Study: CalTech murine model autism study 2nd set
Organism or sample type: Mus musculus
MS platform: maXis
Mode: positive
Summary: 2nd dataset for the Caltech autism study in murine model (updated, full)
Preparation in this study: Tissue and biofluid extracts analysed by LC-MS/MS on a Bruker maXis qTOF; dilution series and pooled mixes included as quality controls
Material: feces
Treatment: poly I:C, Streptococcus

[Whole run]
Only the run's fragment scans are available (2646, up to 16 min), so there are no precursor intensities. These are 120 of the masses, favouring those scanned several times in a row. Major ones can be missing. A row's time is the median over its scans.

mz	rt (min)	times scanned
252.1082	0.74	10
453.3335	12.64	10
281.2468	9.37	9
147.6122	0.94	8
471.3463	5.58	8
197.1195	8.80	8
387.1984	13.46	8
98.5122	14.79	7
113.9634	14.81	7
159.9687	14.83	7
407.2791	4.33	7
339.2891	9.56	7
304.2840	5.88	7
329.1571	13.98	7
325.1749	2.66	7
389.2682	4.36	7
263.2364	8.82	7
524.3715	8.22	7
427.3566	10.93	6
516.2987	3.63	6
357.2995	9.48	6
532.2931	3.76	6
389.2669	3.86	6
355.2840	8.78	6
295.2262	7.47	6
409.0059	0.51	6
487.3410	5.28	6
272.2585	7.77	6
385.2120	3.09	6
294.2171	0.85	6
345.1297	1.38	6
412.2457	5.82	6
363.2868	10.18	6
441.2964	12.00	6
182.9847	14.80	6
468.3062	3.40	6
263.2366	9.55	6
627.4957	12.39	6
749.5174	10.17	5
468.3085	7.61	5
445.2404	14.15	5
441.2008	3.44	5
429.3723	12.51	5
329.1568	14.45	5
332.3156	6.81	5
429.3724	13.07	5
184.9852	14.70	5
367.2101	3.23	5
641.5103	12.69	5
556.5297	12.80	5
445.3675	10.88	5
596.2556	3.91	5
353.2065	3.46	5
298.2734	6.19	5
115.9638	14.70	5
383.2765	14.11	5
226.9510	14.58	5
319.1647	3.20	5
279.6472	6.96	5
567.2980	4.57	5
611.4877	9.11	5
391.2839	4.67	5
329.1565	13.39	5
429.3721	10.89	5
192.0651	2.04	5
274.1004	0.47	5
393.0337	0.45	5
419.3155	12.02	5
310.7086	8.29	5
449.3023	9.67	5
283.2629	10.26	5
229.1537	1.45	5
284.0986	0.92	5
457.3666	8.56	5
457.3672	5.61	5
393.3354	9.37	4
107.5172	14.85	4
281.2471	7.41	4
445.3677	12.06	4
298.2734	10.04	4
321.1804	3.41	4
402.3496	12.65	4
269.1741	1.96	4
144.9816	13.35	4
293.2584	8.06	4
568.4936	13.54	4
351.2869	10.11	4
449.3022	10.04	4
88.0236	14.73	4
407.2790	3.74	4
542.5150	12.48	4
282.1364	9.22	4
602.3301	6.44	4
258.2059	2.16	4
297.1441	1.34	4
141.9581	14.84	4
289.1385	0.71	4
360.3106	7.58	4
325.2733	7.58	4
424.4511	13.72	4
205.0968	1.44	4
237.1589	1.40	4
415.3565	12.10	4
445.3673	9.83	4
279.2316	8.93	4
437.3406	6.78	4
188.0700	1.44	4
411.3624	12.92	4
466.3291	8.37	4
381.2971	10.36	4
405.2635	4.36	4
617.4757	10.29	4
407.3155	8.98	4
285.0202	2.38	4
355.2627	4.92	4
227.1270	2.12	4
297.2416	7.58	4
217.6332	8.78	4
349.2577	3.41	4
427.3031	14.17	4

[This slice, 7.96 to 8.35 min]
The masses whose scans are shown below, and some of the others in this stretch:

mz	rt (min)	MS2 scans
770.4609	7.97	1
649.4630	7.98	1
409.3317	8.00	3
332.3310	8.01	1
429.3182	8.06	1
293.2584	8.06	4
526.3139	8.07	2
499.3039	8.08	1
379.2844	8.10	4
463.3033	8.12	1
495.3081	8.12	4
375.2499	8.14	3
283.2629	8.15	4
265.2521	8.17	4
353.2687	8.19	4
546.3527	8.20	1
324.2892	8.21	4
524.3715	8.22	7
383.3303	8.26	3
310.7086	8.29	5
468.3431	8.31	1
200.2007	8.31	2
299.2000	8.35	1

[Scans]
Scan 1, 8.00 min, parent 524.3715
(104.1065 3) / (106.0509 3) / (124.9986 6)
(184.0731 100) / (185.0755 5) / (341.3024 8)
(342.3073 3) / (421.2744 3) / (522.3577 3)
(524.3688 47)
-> Level 3: LPC 18:0 | C26H54NO7P | [M+H]+.
Peak assignments:
  524.3688: precursor
  184.0731: C5H15NO4P+

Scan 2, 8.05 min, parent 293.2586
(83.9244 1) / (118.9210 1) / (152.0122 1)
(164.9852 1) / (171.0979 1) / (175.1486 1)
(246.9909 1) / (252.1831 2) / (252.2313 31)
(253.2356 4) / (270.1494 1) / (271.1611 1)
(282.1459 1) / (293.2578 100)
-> Formula candidates: C18H33N2O+, score 0.28. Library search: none.

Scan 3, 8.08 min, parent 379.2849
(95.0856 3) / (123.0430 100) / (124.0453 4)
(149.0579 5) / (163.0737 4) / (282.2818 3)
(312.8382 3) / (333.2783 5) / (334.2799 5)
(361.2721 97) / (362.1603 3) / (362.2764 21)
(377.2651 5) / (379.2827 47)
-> Ion formula probably C23H39O4+. A better scan would help confirm this.
Peak assignments:
  379.2827: precursor
  361.2721: C23H37O3+
  333.2783: C22H37O2+
  123.0430: C7H7O2+

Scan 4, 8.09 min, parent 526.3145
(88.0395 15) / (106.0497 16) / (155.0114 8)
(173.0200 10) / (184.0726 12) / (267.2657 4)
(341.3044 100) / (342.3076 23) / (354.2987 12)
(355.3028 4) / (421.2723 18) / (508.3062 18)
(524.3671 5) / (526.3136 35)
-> Lipid LPS 18:0 (C24H48NO9P, [M+H]+); chains and positions are not fixed.
Peak assignments:
  526.3136: precursor
  421.2723: C21H42O6P+
  354.2987: C21H40NO3+
  341.3044: C21H41O3+
  184.0726: C5H15NO4P+
  173.0200: C3H10O6P+
  106.0497: C3H8NO3+
  88.0395: C3H6NO2+

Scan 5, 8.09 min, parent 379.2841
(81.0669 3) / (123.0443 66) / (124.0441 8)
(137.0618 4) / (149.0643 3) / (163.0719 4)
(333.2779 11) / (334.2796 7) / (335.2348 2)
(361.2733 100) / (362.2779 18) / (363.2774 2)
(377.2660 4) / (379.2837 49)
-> Ion formula probably C23H39O4+. A better scan would help confirm this.
Peak assignments:
  379.2837: precursor
  361.2733: C23H37O3+
  333.2779: C22H37O2+
  123.0443: C7H7O2+

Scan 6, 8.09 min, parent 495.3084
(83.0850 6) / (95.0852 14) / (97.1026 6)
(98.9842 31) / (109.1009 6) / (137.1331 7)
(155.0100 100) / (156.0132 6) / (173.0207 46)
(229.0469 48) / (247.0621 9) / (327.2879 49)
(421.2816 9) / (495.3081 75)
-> Probably LPG O-18:2, C24H47O8P, as [M+H]+.
Peak assignments:
  495.3081: precursor
  327.2879: C20H39O3+
  229.0469: C6H14O7P+
  173.0207: C3H10O6P+
  155.0100: C3H8O5P+
  137.1331: C10H17+
  109.1009: C8H13+
  98.9842: H4O4P+
  95.0852: C7H11+
  83.0850: C6H11+

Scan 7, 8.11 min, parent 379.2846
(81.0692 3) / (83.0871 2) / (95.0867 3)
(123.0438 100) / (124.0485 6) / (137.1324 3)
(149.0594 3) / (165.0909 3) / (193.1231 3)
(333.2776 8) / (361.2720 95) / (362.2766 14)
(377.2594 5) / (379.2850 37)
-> C23H39O4+; most likely C23H38O4 as [M+H]+. No structure assigned.
Peak assignments:
  379.2850: precursor
  361.2720: C23H37O3+
  333.2776: C22H37O2+
  123.0438: C7H7O2+
Candidates for C23H38O4 [M+H]+, with the chance of each:
  17-(3,5-dihydroxyphenyl)heptadecanoic acid, O=C(O)CCCCCCCCCCCCCCCCc1cc(O)cc(O)c1 (in silico) (0.10)
  not listed (0.90)

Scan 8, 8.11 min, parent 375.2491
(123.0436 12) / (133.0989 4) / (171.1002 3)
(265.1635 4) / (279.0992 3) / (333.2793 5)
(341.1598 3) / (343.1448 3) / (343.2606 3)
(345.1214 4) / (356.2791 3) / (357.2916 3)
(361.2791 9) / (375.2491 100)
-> The ion is C21H36NaO4+. Another ion of the same compound would help confirm this.

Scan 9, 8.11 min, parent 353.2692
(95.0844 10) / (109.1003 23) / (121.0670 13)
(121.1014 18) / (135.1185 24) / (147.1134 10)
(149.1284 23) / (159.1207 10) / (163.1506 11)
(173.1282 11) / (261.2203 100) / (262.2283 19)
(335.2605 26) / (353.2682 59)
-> The ion is C21H37O4+.
Peak assignments:
  353.2682: precursor
  262.2283: C18H30O+•
  261.2203: C18H29O+
  121.1014: C9H13+
  109.1003: C8H13+
  95.0844: C7H11+

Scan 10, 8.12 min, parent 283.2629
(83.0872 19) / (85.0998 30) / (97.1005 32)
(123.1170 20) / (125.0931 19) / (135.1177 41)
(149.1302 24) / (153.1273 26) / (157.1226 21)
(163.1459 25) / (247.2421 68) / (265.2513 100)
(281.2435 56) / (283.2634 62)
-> The ion is C18H35O2+.
Peak assignments:
  283.2634: precursor
  265.2513: C18H33O+
  247.2421: C18H31+
  157.1226: C9H17O2+
  153.1273: C10H17O+
  123.1170: C9H15+
  97.1005: C7H13+

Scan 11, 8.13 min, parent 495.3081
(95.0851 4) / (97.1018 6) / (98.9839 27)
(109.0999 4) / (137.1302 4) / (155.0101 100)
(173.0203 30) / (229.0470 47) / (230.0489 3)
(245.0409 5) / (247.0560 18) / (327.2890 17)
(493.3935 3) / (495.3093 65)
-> Probably LPG O-18:2, C24H47O8P, as [M+H]+.
Peak assignments:
  495.3093: precursor
  327.2890: C20H39O3+
  245.0409: C6H14O8P+
  229.0470: C6H14O7P+
  173.0203: C3H10O6P+
  155.0101: C3H8O5P+
  98.9839: H4O4P+
  97.1018: C7H13+

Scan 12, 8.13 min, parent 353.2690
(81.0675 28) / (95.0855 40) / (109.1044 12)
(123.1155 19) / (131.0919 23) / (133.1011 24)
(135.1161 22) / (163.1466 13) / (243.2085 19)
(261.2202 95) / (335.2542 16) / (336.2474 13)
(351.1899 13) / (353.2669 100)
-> A weak lead: MG 18:3, C21H36O4, [M+H]+.

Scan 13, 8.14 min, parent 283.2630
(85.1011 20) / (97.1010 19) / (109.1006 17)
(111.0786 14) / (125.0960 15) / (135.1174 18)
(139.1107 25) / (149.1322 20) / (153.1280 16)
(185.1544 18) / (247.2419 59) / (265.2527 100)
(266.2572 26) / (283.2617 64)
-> The ion is C18H35O2+.
Peak assignments:
  283.2617: precursor
  265.2527: C18H33O+
  247.2419: C18H31+
  153.1280: C10H17O+
  149.1322: C11H17+
  139.1107: C9H15O+
  135.1174: C10H15+
  125.0960: C8H13O+
  109.1006: C8H13+
  97.1010: C7H13+
  85.1011: C6H13+

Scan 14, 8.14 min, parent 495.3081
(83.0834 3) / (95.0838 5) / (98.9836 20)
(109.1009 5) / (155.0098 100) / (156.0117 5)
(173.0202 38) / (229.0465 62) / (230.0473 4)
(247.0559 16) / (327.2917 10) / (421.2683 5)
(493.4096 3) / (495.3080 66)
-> Probably LPG O-18:2, C24H47O8P, as [M+H]+.
Peak assignments:
  495.3080: precursor
  229.0465: C6H14O7P+
  173.0202: C3H10O6P+
  155.0098: C3H8O5P+
  109.1009: C8H13+
  98.9836: H4O4P+

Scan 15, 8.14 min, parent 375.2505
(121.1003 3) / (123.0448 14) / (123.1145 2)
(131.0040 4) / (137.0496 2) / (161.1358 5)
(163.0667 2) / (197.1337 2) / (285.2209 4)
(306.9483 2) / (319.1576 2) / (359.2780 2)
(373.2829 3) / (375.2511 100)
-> Elutes with scan 12, and the two masses fit one molecule, C21H36O4, as [M+H]+ there and [M+Na]+ here. The ion is then C21H36NaO4+.

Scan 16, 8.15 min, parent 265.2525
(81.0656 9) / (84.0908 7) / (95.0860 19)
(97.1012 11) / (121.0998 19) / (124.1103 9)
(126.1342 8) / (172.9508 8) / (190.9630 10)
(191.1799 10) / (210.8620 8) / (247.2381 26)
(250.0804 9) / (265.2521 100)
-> The ion is C18H33O+.

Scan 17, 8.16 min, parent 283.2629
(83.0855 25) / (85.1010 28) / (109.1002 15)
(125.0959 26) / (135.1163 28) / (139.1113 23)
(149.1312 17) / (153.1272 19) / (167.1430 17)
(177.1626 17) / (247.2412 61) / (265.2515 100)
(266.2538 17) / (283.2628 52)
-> The ion is C18H35O2+.
Peak assignments:
  283.2628: precursor
  265.2515: C18H33O+
  247.2412: C18H31+
  167.1430: C11H19O+
  153.1272: C10H17O+
  139.1113: C9H15O+
  135.1163: C10H15+
  125.0959: C8H13O+
  109.1002: C8H13+
  85.1010: C6H13+
  83.0855: C6H11+

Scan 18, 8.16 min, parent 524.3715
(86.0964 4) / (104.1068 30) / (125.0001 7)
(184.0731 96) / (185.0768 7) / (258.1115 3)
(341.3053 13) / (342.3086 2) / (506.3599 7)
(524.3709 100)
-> Level 3: LPC 18:0 | C26H54NO7P | [M+H]+. Branching and the place of the chain on the backbone are not determined.
Peak assignments:
  524.3709: precursor
  506.3599: C26H53NO6P+
  341.3053: C21H41O3+
  184.0731: C5H15NO4P+
  125.0001: C2H6O4P+
  104.1068: C5H14NO+
  86.0964: C5H12N+

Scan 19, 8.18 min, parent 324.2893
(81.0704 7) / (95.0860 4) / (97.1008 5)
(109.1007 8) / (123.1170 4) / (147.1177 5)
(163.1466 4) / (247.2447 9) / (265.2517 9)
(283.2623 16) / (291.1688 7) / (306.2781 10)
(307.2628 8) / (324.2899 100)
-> The ion is C20H38NO2+.
Peak assignments:
  324.2899: precursor
  307.2628: C20H35O2+
  306.2781: C20H36NO+
  283.2623: C18H35O2+
  265.2517: C18H33O+
  123.1170: C9H15+
  109.1007: C8H13+
  97.1008: C7H13+
  95.0860: C7H11+
  81.0704: C6H9+

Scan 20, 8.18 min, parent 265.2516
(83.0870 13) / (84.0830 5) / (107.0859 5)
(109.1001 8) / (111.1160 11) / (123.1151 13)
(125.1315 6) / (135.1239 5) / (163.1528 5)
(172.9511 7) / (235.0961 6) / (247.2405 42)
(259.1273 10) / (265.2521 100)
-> The ion is C18H33O+.

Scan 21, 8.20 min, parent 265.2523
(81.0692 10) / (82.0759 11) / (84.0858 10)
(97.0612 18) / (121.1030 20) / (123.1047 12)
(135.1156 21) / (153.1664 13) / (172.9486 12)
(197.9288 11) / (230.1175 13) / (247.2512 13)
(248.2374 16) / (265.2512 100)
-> The ion is C18H33O+. A better scan would help confirm this. Some main peaks are unassigned, so the spectrum may be mixed.

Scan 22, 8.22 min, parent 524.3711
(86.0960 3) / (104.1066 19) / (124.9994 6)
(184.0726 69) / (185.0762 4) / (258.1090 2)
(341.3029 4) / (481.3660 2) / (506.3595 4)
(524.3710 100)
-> Lipid: LPC 18:0 (C26H54NO7P, [M+H]+).
Peak assignments:
  524.3710: precursor
  506.3595: C26H53NO6P+
  184.0726: C5H15NO4P+
  124.9994: C2H6O4P+
  104.1066: C5H14NO+

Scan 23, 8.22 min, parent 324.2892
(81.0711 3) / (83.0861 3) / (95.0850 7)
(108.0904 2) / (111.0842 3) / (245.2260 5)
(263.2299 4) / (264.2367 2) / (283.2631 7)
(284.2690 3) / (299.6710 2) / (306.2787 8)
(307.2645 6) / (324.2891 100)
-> The ion is C20H38NO2+.

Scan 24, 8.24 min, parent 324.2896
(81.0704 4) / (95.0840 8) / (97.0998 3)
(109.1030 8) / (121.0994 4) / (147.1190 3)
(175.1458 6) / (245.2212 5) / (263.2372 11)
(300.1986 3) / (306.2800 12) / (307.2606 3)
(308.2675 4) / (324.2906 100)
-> The ion is C20H38NO2+.

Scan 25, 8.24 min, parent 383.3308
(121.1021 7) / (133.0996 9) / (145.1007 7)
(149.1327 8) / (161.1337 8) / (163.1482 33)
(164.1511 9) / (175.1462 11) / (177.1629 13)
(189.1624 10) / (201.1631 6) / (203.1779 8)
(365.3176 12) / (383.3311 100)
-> Ion formula probably C27H43O+. A better scan would help confirm this.

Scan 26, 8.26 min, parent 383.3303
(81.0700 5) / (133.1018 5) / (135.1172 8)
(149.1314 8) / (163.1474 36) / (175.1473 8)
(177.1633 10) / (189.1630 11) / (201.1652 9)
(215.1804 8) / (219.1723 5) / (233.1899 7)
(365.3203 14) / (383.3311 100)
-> C27H43O+; most likely C27H42O as [M+H]+. No structure assigned.
Peak assignments:
  383.3311: precursor
  365.3203: C27H41+
  233.1899: C16H25O+
  189.1630: C14H21+
  177.1633: C13H21+
  175.1473: C13H19+
  163.1474: C12H19+
  149.1314: C11H17+
  135.1172: C10H15+
  133.1018: C10H13+
  81.0700: C6H9+

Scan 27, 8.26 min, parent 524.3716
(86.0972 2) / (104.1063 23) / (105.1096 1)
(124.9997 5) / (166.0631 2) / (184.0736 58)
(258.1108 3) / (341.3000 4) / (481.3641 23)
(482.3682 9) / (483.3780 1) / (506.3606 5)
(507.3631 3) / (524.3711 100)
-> Level 3: LPC 18:0 | C26H54NO7P | [M+H]+.
Peak assignments:
  524.3711: precursor
  506.3606: C26H53NO6P+
  481.3641: C25H54O6P+
  258.1108: C8H21NO6P+
  184.0736: C5H15NO4P+
  124.9997: C2H6O4P+
  104.1063: C5H14NO+

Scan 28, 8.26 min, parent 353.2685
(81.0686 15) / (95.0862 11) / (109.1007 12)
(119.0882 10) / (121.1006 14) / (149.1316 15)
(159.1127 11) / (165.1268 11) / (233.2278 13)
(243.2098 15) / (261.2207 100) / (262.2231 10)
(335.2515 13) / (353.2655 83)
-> Formula candidates: C21H37O4+, score 0.67. The first would be C21H36O4 as [M+H]+. Under C21H37O4+: assigned ions: 261.2207 C18H29O+, 243.2098 C18H27+, 165.1268 C11H17O+, 149.1316 C11H17+, 121.1006 C9H13+, 109.1007 C8H13+, 95.0862 C7H11+. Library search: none.

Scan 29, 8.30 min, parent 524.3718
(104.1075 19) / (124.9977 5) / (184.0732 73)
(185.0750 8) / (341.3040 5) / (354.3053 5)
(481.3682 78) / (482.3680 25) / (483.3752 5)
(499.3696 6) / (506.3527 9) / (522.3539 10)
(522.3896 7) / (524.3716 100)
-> Level 3: LPC 18:0 | C26H54NO7P | [M+H]+.
Peak assignments:
  524.3716: precursor
  341.3040: C21H41O3+
  184.0732: C5H15NO4P+
  104.1075: C5H14NO+

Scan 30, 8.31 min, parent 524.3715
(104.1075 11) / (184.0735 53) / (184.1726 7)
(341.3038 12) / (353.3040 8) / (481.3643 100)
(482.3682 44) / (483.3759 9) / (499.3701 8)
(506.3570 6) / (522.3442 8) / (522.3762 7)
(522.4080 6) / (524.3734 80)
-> Fragments are those of a lysophosphatidylcholine. Mass fits LPC 18:0, C26H54NO7P, as [M+H]+.
Peak assignments:
  524.3734: precursor
  481.3643: C25H54O6P+
  353.3040: C22H41O3+
  341.3038: C21H41O3+
  184.0735: C5H15NO4P+
  104.1075: C5H14NO+

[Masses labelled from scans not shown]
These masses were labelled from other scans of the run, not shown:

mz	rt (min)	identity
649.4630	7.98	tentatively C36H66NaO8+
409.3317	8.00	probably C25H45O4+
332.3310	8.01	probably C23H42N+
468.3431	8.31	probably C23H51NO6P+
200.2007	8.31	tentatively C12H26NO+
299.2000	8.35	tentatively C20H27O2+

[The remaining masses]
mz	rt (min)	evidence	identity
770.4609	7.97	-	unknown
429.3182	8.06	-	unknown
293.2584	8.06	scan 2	unknown
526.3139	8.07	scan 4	LPS 18:0, C24H48NO9P [M+H]+
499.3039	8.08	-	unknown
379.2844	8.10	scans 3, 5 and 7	probably C23H38O4 [M+H]+
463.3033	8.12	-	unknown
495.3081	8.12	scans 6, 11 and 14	likely LPG O-18:2, C24H47O8P [M+H]+
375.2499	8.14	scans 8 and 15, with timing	probably [M+Na]+ of the molecule that gives 353.2687 (tentatively MG 18:3)
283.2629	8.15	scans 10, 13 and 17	C18H35O2+
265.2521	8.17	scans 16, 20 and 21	probably C18H33O+
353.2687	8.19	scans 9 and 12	tentatively MG 18:3, C21H36O4 [M+H]+
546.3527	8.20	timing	probably [M+Na]+ of the molecule that gives 524.3715 (LPC 18:0)
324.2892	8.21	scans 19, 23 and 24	C20H38NO2+
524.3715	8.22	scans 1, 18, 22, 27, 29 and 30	LPC 18:0, C26H54NO7P [M+H]+
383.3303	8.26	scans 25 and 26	probably C27H42O [M+H]+
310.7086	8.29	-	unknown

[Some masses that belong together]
- At 8.19 min, 2 masses probably come from one molecule, tentatively MG 18:3 (C21H36O4): 353.2687 [M+H]+ and 375.2499 [M+Na]+.
- At 8.22 min, 2 masses probably come from one molecule, LPC 18:0 (C26H54NO7P): 524.3715 [M+H]+ and 546.3527 [M+Na]+.